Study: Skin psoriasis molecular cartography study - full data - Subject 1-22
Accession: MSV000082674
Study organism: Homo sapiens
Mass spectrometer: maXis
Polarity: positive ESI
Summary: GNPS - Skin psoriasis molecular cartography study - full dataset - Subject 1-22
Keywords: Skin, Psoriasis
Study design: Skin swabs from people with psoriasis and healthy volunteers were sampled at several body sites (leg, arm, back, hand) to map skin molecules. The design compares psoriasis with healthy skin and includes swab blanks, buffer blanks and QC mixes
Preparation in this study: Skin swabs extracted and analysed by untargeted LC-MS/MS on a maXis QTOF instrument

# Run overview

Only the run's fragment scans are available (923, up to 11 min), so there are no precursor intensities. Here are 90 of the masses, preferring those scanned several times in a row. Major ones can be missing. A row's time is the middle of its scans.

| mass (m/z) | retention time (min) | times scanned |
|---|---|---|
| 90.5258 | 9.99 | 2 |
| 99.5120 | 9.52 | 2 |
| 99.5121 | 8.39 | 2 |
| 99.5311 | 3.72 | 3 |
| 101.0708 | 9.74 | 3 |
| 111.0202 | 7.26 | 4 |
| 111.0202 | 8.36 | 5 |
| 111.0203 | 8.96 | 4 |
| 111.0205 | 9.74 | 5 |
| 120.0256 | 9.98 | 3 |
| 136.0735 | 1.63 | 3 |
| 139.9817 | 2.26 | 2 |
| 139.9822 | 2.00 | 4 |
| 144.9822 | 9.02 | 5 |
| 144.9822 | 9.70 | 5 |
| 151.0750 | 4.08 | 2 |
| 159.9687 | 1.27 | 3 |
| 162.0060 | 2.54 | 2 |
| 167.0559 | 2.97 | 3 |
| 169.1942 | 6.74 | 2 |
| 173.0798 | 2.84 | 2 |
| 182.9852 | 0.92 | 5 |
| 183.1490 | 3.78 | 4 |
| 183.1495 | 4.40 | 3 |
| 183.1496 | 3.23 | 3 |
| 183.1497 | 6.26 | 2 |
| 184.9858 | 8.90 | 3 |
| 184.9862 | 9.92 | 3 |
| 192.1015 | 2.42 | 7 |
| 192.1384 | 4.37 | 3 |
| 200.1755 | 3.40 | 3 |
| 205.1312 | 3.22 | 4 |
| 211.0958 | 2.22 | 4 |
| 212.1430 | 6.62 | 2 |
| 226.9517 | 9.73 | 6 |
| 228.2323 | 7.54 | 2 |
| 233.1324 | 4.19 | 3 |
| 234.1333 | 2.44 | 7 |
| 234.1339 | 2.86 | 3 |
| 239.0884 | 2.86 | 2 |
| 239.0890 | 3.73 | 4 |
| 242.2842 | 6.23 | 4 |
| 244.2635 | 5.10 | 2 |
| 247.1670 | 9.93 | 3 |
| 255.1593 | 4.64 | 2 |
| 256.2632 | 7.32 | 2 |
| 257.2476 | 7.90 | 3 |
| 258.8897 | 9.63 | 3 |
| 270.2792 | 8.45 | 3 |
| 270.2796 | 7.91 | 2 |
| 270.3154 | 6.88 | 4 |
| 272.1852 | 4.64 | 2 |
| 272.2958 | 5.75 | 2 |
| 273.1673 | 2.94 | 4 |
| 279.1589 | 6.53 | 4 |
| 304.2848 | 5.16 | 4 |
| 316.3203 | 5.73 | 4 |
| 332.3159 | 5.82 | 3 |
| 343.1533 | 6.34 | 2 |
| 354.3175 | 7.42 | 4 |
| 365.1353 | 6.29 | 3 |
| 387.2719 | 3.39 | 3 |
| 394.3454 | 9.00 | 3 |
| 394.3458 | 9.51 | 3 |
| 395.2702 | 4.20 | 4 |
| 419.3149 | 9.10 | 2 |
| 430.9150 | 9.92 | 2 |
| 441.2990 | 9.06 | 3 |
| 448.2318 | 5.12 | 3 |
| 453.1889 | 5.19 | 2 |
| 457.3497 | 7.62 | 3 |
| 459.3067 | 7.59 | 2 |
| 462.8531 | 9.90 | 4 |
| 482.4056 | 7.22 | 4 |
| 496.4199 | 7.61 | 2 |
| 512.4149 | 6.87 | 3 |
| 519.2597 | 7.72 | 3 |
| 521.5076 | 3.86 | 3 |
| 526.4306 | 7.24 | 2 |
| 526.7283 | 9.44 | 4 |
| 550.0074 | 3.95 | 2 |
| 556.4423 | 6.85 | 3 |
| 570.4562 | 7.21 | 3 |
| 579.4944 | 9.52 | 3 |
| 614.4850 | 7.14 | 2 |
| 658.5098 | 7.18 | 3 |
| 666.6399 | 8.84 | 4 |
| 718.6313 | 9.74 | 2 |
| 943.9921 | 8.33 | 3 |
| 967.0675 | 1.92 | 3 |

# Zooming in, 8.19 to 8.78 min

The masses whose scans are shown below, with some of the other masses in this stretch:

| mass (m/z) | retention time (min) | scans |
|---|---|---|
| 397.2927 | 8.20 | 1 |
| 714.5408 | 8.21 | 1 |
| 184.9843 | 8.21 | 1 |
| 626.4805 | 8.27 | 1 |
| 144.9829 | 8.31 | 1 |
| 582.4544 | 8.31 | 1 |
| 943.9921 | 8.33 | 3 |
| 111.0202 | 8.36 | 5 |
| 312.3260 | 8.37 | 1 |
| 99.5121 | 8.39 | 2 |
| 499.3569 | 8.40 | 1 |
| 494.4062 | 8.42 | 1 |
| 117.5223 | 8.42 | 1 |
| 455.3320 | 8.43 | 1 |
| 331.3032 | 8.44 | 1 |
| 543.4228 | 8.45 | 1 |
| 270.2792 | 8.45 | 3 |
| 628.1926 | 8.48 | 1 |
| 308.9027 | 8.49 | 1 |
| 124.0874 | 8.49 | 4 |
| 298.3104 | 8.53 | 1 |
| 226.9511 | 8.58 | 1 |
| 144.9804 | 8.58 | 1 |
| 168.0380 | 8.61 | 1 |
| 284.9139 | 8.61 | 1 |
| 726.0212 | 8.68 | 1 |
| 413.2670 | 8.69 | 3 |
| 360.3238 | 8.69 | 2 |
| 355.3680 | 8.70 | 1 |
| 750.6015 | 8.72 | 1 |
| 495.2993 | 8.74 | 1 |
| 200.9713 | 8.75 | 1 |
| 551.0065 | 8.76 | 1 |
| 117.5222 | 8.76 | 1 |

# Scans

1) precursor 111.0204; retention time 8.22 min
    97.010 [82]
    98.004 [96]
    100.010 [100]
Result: C2H8O3P+; most likely C2H7O3P as [M+H]+. No structure assigned. Much of the strong signal is not assigned to this ion.

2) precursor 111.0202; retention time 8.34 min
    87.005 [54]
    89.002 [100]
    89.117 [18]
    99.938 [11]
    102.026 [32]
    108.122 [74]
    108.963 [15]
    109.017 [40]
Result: Ion formula probably C2H8O3P+. Much of the strong signal is not assigned to this ion.

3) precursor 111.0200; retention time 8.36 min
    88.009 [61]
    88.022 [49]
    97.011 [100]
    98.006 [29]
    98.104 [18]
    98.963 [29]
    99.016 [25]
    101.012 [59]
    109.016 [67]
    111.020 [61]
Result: Ion formula probably C2H8O3P+. This scan alone may not settle the call. Much of the strong signal is not assigned to this ion.

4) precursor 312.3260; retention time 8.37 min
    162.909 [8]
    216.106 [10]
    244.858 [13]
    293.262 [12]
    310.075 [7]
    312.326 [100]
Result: Ion formula probably C20H42NO+. This scan alone may not settle the call.

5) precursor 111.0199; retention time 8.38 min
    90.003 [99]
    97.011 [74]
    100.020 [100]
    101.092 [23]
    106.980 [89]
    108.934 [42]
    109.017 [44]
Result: Ion formula probably C2H8O3P+. This scan alone may not settle the call. Much of the strong signal is not assigned to this ion.

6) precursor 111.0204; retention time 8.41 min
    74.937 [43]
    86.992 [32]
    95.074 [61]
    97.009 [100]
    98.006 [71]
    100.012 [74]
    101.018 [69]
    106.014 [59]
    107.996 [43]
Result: C2H8O3P+; most likely C2H7O3P as [M+H]+. No structure assigned. Much of the strong signal is not assigned to this ion.

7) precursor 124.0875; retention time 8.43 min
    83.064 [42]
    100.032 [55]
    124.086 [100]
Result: Ion formula probably C6H10N3+. This scan alone may not settle the call.

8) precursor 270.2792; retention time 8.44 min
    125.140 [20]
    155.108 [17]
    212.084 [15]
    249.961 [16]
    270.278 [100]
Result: Ion formula probably C17H36NO+.

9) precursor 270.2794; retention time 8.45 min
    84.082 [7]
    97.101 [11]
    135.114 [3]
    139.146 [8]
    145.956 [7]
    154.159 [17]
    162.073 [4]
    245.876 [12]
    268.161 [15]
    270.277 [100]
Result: Ion formula probably C17H36NO+.

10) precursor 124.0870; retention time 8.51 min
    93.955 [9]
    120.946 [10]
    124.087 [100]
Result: Ion formula C6H10N3+; adduct and structure open. This scan alone may not settle the call.

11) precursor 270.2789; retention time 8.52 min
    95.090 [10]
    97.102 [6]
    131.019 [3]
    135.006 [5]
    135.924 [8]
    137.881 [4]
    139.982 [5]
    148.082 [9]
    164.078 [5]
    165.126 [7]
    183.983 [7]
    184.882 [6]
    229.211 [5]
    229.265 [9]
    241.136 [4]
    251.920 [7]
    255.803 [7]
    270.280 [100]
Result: Ion formula probably C17H36NO+. This scan alone may not settle the call.

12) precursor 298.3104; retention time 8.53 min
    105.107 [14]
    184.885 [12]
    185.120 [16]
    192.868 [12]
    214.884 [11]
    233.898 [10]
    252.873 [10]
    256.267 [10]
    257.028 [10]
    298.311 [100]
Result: Ion formula probably C19H40NO+.

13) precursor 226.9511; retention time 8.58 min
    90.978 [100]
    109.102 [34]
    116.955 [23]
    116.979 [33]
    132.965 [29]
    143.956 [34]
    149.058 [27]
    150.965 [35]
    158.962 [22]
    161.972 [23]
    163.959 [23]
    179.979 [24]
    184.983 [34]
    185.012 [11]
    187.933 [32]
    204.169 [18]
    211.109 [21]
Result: Reads as salt cluster ion. This scan alone may not settle the call.

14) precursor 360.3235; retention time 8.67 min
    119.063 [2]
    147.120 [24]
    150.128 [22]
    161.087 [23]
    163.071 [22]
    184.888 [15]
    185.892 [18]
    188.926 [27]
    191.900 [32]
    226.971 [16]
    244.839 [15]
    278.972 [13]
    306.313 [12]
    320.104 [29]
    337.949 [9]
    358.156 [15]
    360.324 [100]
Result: Ion formula probably C22H43NNaO+. Another ion of the same compound would help confirm this. Much of the strong signal is not assigned to this ion.

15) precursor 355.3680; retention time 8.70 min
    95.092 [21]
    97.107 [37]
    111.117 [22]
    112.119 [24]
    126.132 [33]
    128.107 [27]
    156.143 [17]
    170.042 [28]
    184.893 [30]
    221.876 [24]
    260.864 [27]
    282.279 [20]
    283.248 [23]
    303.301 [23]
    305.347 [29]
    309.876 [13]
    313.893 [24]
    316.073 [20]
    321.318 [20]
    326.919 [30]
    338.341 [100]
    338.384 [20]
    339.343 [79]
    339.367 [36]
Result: Ion formula probably C22H47N2O+. Much of the strong signal is not assigned to this ion.

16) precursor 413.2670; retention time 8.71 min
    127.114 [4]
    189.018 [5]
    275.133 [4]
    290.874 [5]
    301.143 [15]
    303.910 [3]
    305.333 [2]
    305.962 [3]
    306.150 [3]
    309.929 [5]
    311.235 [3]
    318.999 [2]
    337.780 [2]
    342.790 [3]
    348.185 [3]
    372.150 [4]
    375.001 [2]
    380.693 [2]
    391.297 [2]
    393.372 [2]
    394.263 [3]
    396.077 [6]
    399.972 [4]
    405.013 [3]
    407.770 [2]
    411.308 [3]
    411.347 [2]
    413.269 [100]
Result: Ion formula C24H38NaO4+; adduct and structure open. This scan alone may not settle the call.

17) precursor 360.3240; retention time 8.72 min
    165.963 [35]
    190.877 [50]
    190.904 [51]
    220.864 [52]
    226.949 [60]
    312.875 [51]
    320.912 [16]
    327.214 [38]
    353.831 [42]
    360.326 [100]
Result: Ion formula probably C22H43NNaO+. Another ion of the same compound would help confirm this. Much of the strong signal is not assigned to this ion.

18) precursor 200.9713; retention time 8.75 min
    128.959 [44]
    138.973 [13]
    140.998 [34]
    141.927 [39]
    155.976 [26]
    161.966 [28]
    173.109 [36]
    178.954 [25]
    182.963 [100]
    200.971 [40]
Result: Ion formula probably C9H3ClNaO2+. This scan alone may not settle the call.

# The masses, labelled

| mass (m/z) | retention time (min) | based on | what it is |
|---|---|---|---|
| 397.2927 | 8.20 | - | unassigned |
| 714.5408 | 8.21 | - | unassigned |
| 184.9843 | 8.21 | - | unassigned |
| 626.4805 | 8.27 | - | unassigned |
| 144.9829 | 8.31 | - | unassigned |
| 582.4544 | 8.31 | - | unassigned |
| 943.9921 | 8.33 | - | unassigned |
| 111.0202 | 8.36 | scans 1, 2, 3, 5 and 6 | probably C2H7O3P [M+H]+ (the spectrum may be mixed) |
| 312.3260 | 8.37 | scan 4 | tentatively C20H42NO+ |
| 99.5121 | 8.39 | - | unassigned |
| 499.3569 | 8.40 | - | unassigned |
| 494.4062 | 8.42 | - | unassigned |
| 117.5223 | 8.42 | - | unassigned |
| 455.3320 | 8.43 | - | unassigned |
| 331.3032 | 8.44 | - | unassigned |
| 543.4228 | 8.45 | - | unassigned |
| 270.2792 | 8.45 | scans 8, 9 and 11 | tentatively C17H36NO+ |
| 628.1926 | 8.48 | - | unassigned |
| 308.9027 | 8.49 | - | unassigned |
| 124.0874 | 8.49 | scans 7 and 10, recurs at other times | tentatively C6H10N3+ (perhaps background, or a peak's tail) |
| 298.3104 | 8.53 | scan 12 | tentatively C19H40NO+ |
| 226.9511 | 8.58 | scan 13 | probably a salt cluster ion |
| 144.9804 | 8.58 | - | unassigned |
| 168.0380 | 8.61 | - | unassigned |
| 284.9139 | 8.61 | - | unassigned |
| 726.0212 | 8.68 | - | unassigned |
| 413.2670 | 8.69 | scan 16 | probably C24H38NaO4+ |
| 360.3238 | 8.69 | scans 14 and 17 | tentatively C22H43NNaO+ (the spectrum may be mixed) |
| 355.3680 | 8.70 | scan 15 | tentatively C22H47N2O+ (the spectrum may be mixed) |
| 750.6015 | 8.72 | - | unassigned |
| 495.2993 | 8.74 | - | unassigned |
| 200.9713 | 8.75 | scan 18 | tentatively C9H3ClNaO2+ |
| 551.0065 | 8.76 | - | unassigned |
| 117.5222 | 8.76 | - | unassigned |